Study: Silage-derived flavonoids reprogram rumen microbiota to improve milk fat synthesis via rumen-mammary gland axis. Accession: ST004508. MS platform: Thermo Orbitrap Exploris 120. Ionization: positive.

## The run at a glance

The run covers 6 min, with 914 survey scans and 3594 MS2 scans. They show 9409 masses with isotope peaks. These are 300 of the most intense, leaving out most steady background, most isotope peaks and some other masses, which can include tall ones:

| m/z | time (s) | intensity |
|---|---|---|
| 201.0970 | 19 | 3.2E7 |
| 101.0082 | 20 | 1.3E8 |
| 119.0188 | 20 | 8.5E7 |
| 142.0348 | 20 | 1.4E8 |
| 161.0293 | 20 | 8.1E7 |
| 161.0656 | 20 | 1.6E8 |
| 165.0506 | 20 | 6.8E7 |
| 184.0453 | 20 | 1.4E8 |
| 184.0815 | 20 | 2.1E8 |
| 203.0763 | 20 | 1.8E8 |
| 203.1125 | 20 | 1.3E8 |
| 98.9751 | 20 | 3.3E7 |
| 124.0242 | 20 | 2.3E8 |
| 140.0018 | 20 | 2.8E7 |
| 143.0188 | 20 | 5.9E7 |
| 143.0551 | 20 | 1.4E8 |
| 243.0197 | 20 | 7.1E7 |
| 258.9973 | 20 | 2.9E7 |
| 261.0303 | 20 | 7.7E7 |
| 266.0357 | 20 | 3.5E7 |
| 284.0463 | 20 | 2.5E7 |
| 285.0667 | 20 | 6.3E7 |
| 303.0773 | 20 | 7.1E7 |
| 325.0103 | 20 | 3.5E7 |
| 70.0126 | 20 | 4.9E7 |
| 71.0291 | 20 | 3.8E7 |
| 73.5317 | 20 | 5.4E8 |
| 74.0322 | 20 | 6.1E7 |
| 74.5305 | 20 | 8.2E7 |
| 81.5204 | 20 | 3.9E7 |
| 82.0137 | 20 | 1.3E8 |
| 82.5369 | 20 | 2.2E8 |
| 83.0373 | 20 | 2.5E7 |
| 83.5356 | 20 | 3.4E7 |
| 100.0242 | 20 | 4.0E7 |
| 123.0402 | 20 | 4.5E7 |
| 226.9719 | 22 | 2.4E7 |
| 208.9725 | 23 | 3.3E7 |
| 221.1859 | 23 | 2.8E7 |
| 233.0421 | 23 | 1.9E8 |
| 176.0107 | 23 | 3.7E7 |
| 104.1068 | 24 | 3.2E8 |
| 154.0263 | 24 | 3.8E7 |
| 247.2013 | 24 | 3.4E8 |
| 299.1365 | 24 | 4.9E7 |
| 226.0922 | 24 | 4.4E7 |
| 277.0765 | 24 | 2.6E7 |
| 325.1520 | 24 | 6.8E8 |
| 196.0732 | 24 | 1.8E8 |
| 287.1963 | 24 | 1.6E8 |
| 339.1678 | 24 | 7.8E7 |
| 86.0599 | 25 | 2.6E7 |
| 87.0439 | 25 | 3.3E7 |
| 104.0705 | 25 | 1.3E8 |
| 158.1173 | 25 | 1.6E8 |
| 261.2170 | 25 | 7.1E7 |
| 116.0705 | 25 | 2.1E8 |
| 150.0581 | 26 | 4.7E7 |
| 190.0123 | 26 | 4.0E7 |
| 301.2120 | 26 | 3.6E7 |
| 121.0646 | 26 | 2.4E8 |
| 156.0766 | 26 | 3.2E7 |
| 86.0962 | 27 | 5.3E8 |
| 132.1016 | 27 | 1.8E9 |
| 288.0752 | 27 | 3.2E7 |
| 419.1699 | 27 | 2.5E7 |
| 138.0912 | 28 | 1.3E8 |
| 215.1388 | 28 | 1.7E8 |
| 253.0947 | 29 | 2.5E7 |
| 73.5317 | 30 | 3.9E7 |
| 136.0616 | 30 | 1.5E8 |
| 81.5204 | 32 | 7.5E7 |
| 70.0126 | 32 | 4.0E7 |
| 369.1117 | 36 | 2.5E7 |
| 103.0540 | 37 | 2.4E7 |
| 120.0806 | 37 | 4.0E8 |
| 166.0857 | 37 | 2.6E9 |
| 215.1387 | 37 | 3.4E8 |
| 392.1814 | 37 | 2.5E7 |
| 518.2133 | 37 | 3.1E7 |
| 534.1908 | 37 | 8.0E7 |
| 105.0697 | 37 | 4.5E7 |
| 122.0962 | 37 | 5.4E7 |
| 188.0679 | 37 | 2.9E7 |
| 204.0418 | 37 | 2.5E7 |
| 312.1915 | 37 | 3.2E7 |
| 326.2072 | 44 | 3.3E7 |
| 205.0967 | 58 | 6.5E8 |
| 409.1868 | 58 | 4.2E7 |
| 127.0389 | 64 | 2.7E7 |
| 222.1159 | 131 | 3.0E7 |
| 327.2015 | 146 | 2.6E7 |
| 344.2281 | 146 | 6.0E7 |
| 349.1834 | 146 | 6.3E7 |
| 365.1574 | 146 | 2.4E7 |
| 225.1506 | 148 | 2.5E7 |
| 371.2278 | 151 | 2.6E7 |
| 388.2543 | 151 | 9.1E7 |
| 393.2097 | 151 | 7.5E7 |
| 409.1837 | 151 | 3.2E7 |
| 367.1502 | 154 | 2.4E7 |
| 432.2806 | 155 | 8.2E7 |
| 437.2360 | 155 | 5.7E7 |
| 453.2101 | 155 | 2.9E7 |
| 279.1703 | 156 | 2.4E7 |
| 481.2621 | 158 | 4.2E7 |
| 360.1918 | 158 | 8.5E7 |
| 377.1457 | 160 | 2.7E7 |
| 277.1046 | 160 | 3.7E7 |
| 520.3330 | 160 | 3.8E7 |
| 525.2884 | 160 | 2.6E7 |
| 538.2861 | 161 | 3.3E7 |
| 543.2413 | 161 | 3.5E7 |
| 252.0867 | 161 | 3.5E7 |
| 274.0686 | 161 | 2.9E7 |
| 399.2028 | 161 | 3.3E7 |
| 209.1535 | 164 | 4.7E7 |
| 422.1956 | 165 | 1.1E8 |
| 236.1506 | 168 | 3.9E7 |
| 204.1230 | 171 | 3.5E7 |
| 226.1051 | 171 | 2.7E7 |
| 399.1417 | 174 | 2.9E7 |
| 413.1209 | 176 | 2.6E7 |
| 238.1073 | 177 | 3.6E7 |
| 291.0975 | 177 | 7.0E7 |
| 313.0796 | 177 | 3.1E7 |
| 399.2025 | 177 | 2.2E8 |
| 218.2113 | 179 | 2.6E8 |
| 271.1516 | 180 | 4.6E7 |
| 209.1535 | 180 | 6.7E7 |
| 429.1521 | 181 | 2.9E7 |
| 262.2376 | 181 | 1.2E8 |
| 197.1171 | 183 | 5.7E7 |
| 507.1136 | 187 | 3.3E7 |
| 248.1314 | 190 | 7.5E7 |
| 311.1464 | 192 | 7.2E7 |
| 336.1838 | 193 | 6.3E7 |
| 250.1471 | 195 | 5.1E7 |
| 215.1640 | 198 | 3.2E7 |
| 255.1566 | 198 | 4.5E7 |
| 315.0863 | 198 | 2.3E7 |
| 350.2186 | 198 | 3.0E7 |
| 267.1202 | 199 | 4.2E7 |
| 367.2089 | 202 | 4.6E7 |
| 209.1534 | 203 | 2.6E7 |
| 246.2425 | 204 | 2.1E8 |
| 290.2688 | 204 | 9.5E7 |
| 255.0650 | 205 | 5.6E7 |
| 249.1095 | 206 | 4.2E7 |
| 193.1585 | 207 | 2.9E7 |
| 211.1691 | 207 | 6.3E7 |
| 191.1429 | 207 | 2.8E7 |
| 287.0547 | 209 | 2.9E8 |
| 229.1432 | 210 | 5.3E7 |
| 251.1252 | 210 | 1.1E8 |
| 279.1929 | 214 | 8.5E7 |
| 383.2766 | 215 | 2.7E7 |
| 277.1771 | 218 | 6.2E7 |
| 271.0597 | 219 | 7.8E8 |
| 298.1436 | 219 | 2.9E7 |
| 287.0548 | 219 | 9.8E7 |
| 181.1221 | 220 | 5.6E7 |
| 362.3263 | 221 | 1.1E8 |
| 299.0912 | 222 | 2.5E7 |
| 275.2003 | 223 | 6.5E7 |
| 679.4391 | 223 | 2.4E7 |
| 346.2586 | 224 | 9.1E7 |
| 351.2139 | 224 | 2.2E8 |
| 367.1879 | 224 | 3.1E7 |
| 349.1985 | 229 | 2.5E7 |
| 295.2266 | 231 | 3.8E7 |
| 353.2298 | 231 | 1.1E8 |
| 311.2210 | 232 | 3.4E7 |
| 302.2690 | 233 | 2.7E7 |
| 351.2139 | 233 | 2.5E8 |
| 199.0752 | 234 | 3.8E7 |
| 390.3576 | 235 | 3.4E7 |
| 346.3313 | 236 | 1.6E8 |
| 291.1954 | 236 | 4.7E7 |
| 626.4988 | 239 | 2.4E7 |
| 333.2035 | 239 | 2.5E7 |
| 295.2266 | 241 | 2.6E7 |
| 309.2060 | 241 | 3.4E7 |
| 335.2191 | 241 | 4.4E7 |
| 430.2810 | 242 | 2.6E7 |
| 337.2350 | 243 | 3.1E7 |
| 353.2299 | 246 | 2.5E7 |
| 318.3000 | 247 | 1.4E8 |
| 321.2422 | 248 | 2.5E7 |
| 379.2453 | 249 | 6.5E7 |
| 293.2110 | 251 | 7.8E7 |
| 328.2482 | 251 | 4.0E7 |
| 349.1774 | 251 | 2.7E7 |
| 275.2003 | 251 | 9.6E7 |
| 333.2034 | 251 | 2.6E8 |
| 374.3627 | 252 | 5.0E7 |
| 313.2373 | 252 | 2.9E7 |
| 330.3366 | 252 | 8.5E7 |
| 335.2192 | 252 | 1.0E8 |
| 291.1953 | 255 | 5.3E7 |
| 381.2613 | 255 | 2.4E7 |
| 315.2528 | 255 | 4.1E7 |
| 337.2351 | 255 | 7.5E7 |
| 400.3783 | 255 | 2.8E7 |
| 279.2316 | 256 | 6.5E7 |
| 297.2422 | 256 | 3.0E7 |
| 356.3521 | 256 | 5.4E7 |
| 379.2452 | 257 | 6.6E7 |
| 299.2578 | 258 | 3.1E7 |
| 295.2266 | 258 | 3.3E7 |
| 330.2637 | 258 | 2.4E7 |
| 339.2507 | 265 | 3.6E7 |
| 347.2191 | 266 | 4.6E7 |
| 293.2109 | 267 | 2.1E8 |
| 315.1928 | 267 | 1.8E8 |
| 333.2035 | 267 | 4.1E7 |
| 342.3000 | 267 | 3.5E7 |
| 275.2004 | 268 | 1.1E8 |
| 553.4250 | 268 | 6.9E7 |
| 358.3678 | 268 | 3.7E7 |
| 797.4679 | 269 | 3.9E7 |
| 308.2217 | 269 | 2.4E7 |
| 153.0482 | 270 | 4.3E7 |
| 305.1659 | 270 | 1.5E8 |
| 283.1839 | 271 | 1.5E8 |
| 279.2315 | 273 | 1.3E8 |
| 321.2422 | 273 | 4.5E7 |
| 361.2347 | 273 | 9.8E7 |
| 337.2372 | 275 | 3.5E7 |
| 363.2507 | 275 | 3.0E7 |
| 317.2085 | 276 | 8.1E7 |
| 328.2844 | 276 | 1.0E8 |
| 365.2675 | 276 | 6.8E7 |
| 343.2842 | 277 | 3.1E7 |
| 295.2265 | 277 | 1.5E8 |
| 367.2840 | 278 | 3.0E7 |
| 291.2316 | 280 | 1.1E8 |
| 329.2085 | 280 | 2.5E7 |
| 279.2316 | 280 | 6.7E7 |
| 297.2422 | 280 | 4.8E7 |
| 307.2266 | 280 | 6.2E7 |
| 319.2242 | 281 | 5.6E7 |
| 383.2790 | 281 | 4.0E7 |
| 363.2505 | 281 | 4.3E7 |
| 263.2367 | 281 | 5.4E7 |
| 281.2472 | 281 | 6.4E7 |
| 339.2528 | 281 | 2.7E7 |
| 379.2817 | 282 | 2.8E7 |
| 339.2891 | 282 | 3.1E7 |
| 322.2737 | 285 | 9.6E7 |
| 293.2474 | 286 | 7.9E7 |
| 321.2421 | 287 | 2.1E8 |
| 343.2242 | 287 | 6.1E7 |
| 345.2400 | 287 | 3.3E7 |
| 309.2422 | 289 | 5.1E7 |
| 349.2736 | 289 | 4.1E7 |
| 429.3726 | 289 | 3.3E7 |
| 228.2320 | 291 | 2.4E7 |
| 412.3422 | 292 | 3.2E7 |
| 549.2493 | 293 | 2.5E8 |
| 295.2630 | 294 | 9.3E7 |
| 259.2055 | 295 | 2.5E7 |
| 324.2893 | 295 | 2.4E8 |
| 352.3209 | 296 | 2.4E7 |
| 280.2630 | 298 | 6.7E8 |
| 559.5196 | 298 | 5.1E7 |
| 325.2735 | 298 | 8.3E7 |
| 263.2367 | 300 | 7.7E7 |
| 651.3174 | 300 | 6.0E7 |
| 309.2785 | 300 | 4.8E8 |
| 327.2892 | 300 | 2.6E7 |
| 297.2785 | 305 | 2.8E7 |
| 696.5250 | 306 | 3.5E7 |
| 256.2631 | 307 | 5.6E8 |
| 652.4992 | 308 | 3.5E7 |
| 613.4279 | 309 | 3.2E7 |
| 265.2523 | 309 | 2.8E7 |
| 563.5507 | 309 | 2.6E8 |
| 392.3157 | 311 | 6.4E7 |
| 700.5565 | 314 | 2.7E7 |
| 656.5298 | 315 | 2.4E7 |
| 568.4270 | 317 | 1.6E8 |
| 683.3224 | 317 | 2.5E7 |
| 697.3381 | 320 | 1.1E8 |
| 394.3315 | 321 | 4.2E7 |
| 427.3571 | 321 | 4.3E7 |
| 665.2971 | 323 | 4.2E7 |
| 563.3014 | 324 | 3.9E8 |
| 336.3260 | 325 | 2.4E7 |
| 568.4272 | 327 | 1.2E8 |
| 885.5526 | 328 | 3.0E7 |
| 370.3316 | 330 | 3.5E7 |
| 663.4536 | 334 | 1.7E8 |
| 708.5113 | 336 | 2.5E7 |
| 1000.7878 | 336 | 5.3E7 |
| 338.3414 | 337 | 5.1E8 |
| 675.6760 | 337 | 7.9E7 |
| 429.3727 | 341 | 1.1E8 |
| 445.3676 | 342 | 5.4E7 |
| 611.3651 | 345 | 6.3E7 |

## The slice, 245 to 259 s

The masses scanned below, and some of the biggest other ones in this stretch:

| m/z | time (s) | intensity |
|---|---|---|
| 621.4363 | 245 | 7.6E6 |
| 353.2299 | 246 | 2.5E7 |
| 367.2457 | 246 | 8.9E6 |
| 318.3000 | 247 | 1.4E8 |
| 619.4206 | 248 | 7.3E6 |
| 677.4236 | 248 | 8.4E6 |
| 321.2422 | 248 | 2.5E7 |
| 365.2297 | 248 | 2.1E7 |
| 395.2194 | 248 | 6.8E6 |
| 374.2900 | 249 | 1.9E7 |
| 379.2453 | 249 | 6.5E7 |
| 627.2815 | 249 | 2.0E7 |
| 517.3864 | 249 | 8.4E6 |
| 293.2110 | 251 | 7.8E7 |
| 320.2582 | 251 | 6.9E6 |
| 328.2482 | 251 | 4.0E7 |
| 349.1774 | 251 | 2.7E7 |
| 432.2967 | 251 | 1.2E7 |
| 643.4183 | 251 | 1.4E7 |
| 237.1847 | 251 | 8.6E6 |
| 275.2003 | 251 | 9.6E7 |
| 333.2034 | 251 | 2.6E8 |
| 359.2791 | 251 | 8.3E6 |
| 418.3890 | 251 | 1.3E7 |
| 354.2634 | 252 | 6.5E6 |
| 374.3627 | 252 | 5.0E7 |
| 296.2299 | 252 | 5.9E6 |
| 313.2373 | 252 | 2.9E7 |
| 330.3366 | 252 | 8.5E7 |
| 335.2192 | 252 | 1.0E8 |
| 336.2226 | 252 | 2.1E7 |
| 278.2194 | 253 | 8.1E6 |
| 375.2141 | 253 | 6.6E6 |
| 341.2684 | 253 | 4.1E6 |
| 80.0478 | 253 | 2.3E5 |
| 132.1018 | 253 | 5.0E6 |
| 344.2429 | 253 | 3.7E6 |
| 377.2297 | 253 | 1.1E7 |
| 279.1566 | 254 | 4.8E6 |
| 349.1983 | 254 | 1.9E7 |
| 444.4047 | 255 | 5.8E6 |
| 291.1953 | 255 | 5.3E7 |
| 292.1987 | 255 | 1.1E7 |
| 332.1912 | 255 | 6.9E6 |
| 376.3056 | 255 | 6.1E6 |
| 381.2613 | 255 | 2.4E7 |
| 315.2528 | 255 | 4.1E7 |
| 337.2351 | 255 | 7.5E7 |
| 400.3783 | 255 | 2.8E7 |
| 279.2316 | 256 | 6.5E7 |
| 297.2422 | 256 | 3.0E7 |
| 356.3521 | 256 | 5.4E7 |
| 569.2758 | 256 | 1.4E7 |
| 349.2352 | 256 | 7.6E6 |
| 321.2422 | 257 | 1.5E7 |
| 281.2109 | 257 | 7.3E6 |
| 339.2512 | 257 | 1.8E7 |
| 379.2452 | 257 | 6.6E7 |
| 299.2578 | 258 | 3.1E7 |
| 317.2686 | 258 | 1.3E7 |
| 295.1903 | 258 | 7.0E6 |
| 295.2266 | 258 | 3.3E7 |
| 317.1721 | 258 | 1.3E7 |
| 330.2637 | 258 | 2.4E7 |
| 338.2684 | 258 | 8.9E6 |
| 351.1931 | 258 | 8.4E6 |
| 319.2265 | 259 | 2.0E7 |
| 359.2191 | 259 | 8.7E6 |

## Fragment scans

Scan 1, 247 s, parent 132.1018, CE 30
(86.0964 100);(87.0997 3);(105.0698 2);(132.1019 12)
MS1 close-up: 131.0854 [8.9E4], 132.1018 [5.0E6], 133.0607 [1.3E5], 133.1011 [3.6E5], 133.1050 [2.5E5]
C6H14NO2+; most likely C6H13NO2 as [M+H]+. No structure assigned. Estimated probability 0.99.
Candidates for C6H13NO2 [M+H]+, with the chance of each:
  2-(propylamino)propanoic acid, CCCNC(C)C(=O)O 0.07
  Leucine, CC(C)CC(N)C(=O)O 0.07
  none of these 0.86
Assigned peaks:
  86.0964: C5H12N+
  132.1019: C6H14NO2+ (precursor)

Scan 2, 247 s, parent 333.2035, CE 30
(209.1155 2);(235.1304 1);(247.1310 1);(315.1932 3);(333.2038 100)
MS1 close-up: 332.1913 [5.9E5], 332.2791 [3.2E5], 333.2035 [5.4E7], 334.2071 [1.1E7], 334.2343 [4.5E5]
Tentative composition C18H30NaO4+. Estimated probability 0.89.
Assigned peaks:
  209.1155: C10H18NaO3+
  235.1304: C12H20NaO3+
  247.1310: C13H20NaO3+
  315.1932: C18H28NaO3+
  333.2038: C18H30NaO4+ (precursor)

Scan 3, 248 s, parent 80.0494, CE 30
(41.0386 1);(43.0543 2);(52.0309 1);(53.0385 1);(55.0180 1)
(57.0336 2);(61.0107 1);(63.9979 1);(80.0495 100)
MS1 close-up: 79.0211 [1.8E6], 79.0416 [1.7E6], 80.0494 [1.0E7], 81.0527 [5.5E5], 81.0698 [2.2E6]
Tentative composition C5H6N+.

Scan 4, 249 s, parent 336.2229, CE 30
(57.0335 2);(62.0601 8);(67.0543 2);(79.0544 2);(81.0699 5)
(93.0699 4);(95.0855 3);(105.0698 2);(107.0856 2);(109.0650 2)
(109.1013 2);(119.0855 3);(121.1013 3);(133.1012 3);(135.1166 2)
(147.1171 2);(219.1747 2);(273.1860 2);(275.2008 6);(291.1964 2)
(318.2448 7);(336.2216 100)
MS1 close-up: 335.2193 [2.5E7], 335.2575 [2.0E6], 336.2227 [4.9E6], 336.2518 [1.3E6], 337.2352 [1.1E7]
Low-mass fragments fit 135.1166 C10H15+, 133.1012 C10H13+, 121.1013 C9H13+, 119.0855 C9H11+, 109.1013 C8H13+, 109.0650 C7H9O+, 107.0856 C8H11+, 105.0698 C8H9+, 95.0855 C7H11+, 93.0699 C7H9+, 81.0699 C6H9+, 79.0544 C6H7+, 67.0543 C5H7+, 62.0601 C2H8NO+, 57.0335 C3H5O+.

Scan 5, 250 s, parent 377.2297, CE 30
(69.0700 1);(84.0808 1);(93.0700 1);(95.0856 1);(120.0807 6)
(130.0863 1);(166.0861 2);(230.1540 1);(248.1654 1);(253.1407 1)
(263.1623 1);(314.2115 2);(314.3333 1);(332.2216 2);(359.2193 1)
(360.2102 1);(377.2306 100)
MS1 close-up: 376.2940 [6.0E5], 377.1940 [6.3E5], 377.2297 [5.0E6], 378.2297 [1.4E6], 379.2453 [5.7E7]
Losses from the precursor: H2O to 359.2193. Low-mass fragments fit 130.0863 C6H12NO2+, 120.0807 C8H10N+, 95.0856 C7H11+, 93.0700 C7H9+, 84.0808 C5H10N+, 69.0700 C5H9+.

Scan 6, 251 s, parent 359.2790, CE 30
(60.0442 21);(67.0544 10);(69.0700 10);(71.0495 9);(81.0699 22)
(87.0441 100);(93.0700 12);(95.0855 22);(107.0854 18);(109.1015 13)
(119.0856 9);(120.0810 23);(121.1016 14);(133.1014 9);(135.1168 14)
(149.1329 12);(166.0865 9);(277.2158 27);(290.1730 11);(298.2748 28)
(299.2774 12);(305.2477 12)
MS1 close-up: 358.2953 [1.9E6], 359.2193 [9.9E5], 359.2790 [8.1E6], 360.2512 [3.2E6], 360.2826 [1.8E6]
Losses from the precursor: 3 H2O to 305.2477. Low-mass fragments fit 149.1329 C11H17+, 135.1168 C10H15+, 133.1014 C10H13+, 121.1016 C9H13+, 120.0810 C8H10N+, 119.0856 C9H11+, 109.1015 C8H13+, 107.0854 C8H11+, 95.0855 C7H11+, 93.0700 C7H9+, 87.0441 C4H7O2+, 81.0699 C6H9+, 71.0495 C4H7O+, 69.0700 C5H9+, 67.0544 C5H7+, 60.0442 C2H6NO+.

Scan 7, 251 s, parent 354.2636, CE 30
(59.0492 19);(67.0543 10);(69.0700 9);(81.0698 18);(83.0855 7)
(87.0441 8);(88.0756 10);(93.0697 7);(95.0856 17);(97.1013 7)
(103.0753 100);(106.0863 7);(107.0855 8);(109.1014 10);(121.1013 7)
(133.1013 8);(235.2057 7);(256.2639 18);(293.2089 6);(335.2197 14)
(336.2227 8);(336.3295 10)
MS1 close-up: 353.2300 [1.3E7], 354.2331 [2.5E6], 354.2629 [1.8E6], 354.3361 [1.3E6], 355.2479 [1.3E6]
C20H36NO4+; most likely C20H32O4 as [M+NH4]+. No structure assigned. Estimated probability 0.92.
Assigned peaks:
  59.0492: C3H7O+
  67.0543: C5H7+
  69.0700: C5H9+
  81.0698: C6H9+
  83.0855: C6H11+
  87.0441: C4H7O2+
  93.0697: C7H9+
  95.0856: C7H11+
  97.1013: C7H13+
  103.0753: C5H11O2+
  107.0855: C8H11+
  109.1014: C8H13+
  121.1013: C9H13+
  133.1013: C10H13+
  235.2057: C16H27O+
  256.2639: C16H34NO+

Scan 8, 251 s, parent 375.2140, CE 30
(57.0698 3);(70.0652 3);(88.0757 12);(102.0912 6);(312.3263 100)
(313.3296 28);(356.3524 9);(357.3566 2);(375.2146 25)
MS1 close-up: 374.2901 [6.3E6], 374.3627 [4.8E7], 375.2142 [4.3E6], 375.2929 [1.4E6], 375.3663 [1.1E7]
Tentative composition C20H32NaO5+. A better scan would help confirm this. The spectrum may be mixed.

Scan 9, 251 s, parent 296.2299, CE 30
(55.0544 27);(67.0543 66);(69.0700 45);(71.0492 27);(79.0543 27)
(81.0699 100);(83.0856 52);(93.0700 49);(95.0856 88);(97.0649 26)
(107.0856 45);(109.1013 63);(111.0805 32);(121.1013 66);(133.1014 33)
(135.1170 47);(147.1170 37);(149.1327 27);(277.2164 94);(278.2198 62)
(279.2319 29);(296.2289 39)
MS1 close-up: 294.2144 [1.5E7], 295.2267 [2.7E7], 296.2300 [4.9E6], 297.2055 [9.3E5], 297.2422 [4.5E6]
Composition C18H31O3+; not identified further. What was isolated is the M+1 isotope of that ion. Estimated probability 0.98.

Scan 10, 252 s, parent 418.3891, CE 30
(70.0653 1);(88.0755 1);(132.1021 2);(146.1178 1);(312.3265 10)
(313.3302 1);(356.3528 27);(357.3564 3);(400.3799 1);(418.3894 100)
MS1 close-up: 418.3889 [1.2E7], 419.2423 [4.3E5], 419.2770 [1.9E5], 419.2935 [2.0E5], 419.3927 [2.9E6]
Tentatively CCCCCCCCCCCCCCCCN(CCOCCO)CCOCCO or a related isomer (C24H51NO4, [M+H]+). Estimated probability 0.66.
Assigned peaks:
  70.0653: C4H8N+
  132.1021: C6H14NO2+
  146.1178: C7H16NO2+
  312.3265: C20H42NO+
  356.3528: C22H46NO2+
  418.3894: C24H52NO4+ (precursor)

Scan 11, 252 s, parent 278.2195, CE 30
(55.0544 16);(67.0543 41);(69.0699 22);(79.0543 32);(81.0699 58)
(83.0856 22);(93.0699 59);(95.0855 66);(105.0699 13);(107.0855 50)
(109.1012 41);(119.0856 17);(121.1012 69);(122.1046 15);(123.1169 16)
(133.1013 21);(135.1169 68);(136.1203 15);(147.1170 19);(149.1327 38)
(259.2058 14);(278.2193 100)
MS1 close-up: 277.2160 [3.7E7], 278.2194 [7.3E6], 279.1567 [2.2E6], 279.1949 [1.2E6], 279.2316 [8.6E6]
Composition C18H29O2+; not identified further. Estimated probability 0.98. Likely class: Fatty Acyls. What was isolated is the M+1 isotope of that ion.

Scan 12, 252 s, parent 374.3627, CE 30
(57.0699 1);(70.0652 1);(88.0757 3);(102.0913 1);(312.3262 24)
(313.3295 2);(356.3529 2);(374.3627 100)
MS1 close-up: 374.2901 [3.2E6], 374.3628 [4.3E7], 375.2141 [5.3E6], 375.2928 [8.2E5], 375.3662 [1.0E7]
Tentatively 2-[hexadecyl-[2-(2-hydroxyethoxy)ethyl]amino]ethanol, CCCCCCCCCCCCCCCCN(CCO)CCOCCO or a related isomer (C22H47NO3, [M+H]+). Estimated probability 0.61.
Assigned peaks:
  88.0757: C4H10NO+
  102.0913: C5H12NO+
  312.3262: C20H42NO+
  356.3529: C22H46NO2+
  374.3627: C22H48NO3+ (precursor)

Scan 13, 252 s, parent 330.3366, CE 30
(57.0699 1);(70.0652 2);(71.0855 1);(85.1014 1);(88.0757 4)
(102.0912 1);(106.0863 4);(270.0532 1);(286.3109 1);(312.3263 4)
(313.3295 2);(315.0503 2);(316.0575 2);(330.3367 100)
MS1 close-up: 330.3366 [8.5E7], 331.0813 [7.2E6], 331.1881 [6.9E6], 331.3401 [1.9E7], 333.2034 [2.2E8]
Composition C20H44NO2+; not identified further. Estimated probability 1.00.
Assigned peaks:
  57.0699: C4H9+
  71.0855: C5H11+
  85.1014: C6H13+
  286.3109: C18H40NO+
  312.3263: C20H42NO+
  330.3367: C20H44NO2+ (precursor)

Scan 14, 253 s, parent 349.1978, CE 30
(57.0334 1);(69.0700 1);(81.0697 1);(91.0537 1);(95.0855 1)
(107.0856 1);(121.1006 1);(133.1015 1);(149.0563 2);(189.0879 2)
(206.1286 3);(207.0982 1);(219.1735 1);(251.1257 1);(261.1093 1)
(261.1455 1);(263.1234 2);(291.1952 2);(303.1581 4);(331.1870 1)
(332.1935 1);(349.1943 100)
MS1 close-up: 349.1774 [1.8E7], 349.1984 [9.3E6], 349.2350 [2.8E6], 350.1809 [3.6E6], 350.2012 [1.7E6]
Low-mass fragments fit 133.1015 C10H13+, 121.1006 C9H13+, 107.0856 C8H11+, 95.0855 C7H11+, 91.0537 C7H7+, 81.0697 C6H9+, 69.0700 C5H9+, 57.0334 C3H5O+. The spectrum may be mixed.

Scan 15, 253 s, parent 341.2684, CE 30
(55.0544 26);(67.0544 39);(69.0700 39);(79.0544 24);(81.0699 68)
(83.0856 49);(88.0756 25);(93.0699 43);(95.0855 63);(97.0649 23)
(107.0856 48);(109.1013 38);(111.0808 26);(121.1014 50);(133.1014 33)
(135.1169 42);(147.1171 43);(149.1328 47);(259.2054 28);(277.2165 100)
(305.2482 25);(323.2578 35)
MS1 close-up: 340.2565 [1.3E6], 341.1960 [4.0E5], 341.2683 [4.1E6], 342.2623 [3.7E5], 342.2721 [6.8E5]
C20H37O4+; most likely C20H36O4 as [M+H]+. No structure assigned. Estimated probability 0.83.
Candidates for C20H36O4 [M+H]+, with the chance of each:
  dimethyl (E)-octadec-9-enedioate, COC(=O)CCCCCCCC=CCCCCCCCC(=O)OC 0.43
  none of these 0.57
Assigned peaks:
  55.0544: C4H7+
  67.0544: C5H7+
  69.0700: C5H9+
  79.0544: C6H7+
  81.0699: C6H9+
  83.0856: C6H11+
  93.0699: C7H9+
  95.0855: C7H11+
  97.0649: C6H9O+
  107.0856: C8H11+
  109.1013: C8H13+
  111.0808: C7H11O+
  121.1014: C9H13+
  133.1014: C10H13+
  135.1169: C10H15+
  147.1171: C11H15+
  149.1328: C11H17+
  259.2054: C18H27O+
  277.2165: C18H29O2+
  305.2482: C20H33O2+
  323.2578: C20H35O3+

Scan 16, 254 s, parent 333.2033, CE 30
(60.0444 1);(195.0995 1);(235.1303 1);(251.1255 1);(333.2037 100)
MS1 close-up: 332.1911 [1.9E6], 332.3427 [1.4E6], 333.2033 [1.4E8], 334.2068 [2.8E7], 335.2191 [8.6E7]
C18H30NaO4+; most likely C18H30O4 as [M+Na]+. No structure assigned. Another ion of the same compound would help confirm this. Estimated probability 0.77.
Assigned peaks:
  195.0995: C9H16NaO3+
  235.1303: C12H20NaO3+
  251.1255: C12H20NaO4+
  333.2037: C18H30NaO4+ (precursor)

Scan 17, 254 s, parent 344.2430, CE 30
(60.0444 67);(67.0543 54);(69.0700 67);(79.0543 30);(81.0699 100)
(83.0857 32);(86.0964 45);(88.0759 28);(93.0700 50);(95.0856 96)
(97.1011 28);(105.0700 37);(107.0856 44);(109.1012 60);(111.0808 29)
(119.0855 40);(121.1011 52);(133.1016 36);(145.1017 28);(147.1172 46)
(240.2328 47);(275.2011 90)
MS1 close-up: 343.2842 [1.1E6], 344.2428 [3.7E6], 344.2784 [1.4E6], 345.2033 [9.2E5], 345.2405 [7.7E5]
Tentative composition C18H34NO5+. Estimated probability 0.85.
Assigned peaks:
  60.0444: C2H6NO+
  67.0543: C5H7+
  69.0700: C5H9+
  79.0543: C6H7+
  81.0699: C6H9+
  83.0857: C6H11+
  86.0964: C5H12N+
  88.0759: C4H10NO+
  93.0700: C7H9+
  95.0856: C7H11+
  97.1011: C7H13+
  105.0700: C8H9+
  107.0856: C8H11+
  109.1012: C8H13+
  111.0808: C7H11O+
  119.0855: C9H11+
  121.1011: C9H13+
  133.1016: C10H13+
  145.1017: C11H13+
  147.1172: C11H15+
  240.2328: C15H30NO+

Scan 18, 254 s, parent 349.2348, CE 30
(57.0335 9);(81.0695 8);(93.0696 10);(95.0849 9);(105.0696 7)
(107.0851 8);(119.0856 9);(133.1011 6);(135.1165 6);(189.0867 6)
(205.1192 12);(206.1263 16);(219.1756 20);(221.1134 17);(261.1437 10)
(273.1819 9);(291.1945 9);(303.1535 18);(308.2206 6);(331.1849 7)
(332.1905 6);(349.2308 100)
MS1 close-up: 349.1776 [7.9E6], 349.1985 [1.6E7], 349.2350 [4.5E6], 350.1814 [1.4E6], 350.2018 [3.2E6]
Composition C19H34NaO4+; not identified further. Another ion of the same compound would help confirm this. The spectrum may be mixed.

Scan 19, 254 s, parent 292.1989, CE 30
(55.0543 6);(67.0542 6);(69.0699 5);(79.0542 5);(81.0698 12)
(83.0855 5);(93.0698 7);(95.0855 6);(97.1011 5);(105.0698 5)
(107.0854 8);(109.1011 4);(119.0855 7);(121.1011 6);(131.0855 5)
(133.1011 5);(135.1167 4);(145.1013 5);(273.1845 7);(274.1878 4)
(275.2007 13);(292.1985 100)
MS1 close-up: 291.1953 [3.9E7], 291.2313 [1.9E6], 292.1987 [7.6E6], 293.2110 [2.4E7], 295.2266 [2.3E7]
Composition C18H27O3+; not identified further. What was isolated is the M+1 isotope of that ion. Estimated probability 0.90.

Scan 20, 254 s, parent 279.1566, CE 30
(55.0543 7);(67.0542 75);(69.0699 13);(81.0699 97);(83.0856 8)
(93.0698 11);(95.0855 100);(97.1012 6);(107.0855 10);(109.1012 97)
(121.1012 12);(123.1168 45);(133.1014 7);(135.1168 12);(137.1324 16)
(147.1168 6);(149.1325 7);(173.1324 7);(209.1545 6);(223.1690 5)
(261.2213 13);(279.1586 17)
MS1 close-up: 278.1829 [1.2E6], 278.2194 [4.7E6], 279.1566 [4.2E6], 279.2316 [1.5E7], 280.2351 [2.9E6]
Tentative composition C14H24NaO4+. Estimated probability 0.59. The spectrum may be mixed.
Assigned peaks:
  55.0543: C4H7+
  67.0542: C5H7+
  69.0699: C5H9+
  81.0699: C6H9+
  83.0856: C6H11+
  93.0698: C7H9+
  95.0855: C7H11+
  97.1012: C7H13+
  107.0855: C8H11+
  109.1012: C8H13+
  121.1012: C9H13+
  123.1168: C9H15+
  133.1014: C10H13+
  135.1168: C10H15+
  137.1324: C10H17+
  147.1168: C11H15+
  149.1325: C11H17+
  173.1324: C13H17+
  209.1545: C13H21O2+
  279.1586: C14H24NaO4+ (precursor)

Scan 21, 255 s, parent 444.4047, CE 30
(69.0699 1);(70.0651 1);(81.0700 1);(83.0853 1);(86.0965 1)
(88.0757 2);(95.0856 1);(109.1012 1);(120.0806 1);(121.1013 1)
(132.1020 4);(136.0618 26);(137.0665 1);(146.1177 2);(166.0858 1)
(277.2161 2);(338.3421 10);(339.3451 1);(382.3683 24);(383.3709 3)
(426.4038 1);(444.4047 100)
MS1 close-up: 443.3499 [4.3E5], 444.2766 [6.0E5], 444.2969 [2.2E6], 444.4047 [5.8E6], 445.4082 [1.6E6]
Tentative composition C26H54NO4+. The call may need more than this one scan. Estimated probability 0.67.
Candidates for C26H53NO4 [M+H]+, with the chance of each:
  CCCCCCCCC=CCCCCCCCCN(CCOCCO)CCOCCO 0.40
  none of these 0.60
Assigned peaks:
  70.0651: C4H8N+
  81.0700: C6H9+
  88.0757: C4H10NO+
  95.0856: C7H11+
  132.1020: C6H14NO2+
  146.1177: C7H16NO2+
  338.3421: C22H44NO+
  382.3683: C24H48NO2+
  444.4047: C26H54NO4+ (precursor)

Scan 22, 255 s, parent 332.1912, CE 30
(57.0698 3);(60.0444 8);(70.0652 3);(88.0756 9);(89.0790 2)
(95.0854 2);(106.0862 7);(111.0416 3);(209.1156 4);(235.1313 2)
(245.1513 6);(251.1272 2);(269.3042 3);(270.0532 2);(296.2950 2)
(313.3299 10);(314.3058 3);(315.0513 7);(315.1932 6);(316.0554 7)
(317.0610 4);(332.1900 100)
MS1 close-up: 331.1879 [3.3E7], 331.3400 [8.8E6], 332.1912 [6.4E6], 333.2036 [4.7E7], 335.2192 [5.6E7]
Low-mass fragments fit 106.0862 C4H12NO2+, 95.0854 C7H11+, 88.0756 C4H10NO+, 70.0652 C4H8N+, 60.0444 C2H6NO+, 57.0698 C4H9+.

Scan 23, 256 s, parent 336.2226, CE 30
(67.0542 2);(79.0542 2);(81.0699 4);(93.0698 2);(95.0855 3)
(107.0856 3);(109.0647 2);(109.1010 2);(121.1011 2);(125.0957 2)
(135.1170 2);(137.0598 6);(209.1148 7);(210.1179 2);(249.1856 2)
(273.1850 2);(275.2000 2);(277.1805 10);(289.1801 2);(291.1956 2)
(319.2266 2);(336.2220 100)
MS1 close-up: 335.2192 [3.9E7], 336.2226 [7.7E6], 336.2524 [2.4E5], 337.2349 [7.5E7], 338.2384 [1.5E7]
Low-mass fragments fit 135.1170 C10H15+, 121.1011 C9H13+, 109.1010 C8H13+, 109.0647 C7H9O+, 107.0856 C8H11+, 95.0855 C7H11+, 93.0698 C7H9+, 81.0699 C6H9+, 79.0542 C6H7+, 67.0542 C5H7+.

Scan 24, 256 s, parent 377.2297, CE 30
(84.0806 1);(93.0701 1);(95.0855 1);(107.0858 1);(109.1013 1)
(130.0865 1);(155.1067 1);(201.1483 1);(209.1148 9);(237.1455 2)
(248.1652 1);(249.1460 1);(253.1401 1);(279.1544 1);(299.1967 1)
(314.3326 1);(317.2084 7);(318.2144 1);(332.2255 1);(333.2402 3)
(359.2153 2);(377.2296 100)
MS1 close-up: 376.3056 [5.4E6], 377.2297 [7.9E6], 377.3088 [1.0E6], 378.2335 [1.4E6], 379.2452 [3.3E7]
Tentative composition C20H34NaO5+. Estimated probability 0.62.
Assigned peaks:
  93.0701: C7H9+
  95.0855: C7H11+
  107.0858: C8H11+
  109.1013: C8H13+
  155.1067: C9H15O2+
  201.1483: C11H21O3+
  209.1148: C10H18NaO3+
  237.1455: C12H22NaO3+
  249.1460: C13H22NaO3+
  253.1401: C12H22NaO4+
  317.2084: C18H30NaO3+
  333.2402: C19H34NaO3+
  377.2296: C20H34NaO5+ (precursor)

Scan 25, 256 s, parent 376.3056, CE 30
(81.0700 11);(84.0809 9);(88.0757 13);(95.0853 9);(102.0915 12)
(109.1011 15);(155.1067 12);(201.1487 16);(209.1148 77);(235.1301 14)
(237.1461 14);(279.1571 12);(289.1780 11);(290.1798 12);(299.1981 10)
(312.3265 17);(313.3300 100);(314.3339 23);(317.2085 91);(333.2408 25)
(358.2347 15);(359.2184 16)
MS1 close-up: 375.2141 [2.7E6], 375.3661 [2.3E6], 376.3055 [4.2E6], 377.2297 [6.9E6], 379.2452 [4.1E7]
Composition C20H42NO5+; not identified further. Another ion of the same compound would help confirm this.

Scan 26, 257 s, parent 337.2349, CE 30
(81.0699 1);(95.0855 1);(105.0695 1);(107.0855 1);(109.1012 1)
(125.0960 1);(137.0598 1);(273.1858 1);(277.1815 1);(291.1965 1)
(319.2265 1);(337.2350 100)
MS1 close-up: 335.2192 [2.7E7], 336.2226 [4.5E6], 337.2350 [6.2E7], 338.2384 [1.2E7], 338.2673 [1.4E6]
Tentative composition C18H34NaO4+. The call may need more than this one scan. Estimated probability 0.78.
Assigned peaks:
  81.0699: C6H9+
  95.0855: C7H11+
  105.0695: C8H9+
  107.0855: C8H11+
  109.1012: C8H13+
  125.0960: C8H13O+
  137.0598: C8H9O2+
  337.2350: C18H34NaO4+ (precursor)

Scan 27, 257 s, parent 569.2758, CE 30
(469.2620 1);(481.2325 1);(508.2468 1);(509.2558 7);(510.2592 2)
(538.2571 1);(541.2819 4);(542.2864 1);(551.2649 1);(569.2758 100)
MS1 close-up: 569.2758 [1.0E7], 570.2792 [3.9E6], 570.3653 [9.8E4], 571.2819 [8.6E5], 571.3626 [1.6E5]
C33H37N4O5+; most likely C33H36N4O5 as [M+H]+. No structure assigned. Estimated probability 0.82. Likely class: Tetrapyrroles and derivatives.
Candidates for C33H36N4O5 [M+H]+, with the chance of each:
  C=CC1C2=Cc3[nH]c(c(CCC(=O)O)c3C)C=c3[nH]c(c(C)c3CCC(=O)O)=Cc3[nH]c(c(=CO)c3C)=CC(=C1C)N2 0.36
  C=Cc1c2[nH]c(c1C)C=c1[nH]c(c(CCC(=O)O)c1C)=Cc1[nH]c(c(C)c1CCC(=O)O)C=c1[nH]c(c(C)c1CO)=C2 0.09
  none of these 0.55
Assigned peaks:
  469.2620: C31H35NO3+•
  509.2558: C31H33N4O3+
  538.2571: C32H34N4O4+•
  541.2819: C32H37N4O4+
  551.2649: C33H35N4O4+
  569.2758: C33H37N4O5+ (precursor)

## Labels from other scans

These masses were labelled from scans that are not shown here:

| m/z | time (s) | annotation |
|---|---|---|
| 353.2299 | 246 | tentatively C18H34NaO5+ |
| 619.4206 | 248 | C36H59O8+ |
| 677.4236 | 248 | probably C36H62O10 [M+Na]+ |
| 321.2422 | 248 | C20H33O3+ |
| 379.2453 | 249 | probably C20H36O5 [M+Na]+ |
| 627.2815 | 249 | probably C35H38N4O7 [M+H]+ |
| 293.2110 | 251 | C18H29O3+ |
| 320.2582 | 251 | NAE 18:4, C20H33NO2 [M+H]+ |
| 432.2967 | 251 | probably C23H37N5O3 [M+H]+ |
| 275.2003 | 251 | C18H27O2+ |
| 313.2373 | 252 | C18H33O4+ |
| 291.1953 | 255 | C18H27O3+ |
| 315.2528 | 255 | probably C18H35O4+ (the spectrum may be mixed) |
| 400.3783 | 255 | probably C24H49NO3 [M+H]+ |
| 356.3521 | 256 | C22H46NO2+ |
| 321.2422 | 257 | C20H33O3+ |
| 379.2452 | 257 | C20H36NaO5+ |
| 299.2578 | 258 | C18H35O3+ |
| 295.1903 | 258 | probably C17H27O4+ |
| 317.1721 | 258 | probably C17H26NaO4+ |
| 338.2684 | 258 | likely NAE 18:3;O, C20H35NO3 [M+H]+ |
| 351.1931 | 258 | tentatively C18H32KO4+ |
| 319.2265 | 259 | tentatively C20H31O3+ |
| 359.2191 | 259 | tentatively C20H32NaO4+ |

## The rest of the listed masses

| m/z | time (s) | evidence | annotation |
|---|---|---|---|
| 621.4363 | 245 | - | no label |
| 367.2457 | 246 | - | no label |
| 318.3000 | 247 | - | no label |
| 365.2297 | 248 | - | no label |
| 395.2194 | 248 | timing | probably [M+K]+ of the molecule that gives 379.2453 (C20H36O5) |
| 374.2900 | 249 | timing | probably [M+NH4]+ of the molecule that gives 379.2453 (C20H36O5) |
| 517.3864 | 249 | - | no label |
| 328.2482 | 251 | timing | probably [M+NH4]+ of the molecule that gives 333.2034 (C18H30O4) |
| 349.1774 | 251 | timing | probably [M+K]+ of the molecule that gives 333.2034 (C18H30O4) |
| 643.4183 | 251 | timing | probably [2M+Na]+ of the molecule that gives 333.2034 (C18H30O4) |
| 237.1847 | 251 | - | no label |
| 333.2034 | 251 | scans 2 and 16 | probably C18H30O4 [M+Na]+ |
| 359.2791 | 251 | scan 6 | no label |
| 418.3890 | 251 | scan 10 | tentatively CCCCCCCCCCCCCCCCN(CCOCCO)CCOCCO or an isomer, C24H51NO4 [M+H]+, usually a lab contaminant |
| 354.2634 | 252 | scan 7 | probably C20H32O4 [M+NH4]+ |
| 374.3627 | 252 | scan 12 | tentatively 2-[hexadecyl-[2-(2-hydroxyethoxy)ethyl]amino]ethanol or an isomer, C22H47NO3 [M+H]+, usually a lab contaminant |
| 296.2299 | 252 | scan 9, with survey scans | probably an isotope peak of 295.2266 |
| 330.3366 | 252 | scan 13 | C20H44NO2+ |
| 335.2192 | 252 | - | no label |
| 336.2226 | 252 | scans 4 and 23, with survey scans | probably an isotope peak of 335.2192 |
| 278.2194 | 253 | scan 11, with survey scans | probably an isotope peak of 277.2160 |
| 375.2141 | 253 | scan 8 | tentatively C20H32NaO5+ (the spectrum may be mixed) |
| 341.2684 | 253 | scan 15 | probably C20H36O4 [M+H]+ |
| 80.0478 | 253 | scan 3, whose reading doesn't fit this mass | no label |
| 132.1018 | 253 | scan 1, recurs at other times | probably C6H13NO2 [M+H]+ (perhaps background, or a peak's tail) |
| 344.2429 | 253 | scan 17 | tentatively C18H34NO5+ |
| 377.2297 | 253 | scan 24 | tentatively C20H34NaO5+ |
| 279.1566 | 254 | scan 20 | tentatively C14H24NaO4+ (the spectrum may be mixed) |
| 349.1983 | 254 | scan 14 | no label |
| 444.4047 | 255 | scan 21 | tentatively C26H54NO4+ |
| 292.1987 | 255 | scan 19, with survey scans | probably an isotope peak of 291.1953 |
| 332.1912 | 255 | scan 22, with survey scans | probably an isotope peak of 331.1878 |
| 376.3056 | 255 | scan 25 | probably C20H42NO5+ |
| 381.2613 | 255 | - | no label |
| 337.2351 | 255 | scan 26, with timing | probably [M+Na]+ of the molecule that gives 315.2528 (C18H34O4) |
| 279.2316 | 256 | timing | probably [M+H-2H2O]+ of the molecule that gives 315.2528 (C18H34O4) |
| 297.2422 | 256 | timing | probably [M+H-H2O]+ of the molecule that gives 315.2528 (C18H34O4) |
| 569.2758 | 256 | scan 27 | probably C33H36N4O5 [M+H]+ |
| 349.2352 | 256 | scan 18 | probably C19H34NaO4+ (the spectrum may be mixed) |
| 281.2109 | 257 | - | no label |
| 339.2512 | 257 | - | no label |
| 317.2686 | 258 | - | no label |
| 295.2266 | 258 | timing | probably [M+H-H2O]+ of the molecule that gives 351.1931 (tentatively C18H32O4) |
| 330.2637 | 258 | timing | probably [M+NH4]+ of the molecule that gives 351.1931 (tentatively C18H32O4) |

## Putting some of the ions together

- At 249 s, 3 masses probably come from one molecule, C20H36O5: 379.2453 [M+Na]+, 374.2900 [M+NH4]+ and 395.2194 [M+K]+.
- At 251 s, 4 masses probably come from one molecule, C18H30O4: 333.2034 [M+Na]+, 328.2482 [M+NH4]+, 349.1774 [M+K]+ and 643.4183 [2M+Na]+.
- At 255 s, 4 masses probably come from one molecule, C18H34O4: 315.2528 [M+H]+, 337.2351 [M+Na]+, 297.2422 [M+H-H2O]+ and 279.2316 [M+H-2H2O]+.
- At 258 s, 3 masses probably come from one molecule, C18H32O4: 351.1931 [M+K]+, 330.2637 [M+NH4]+ and 295.2266 [M+H-H2O]+.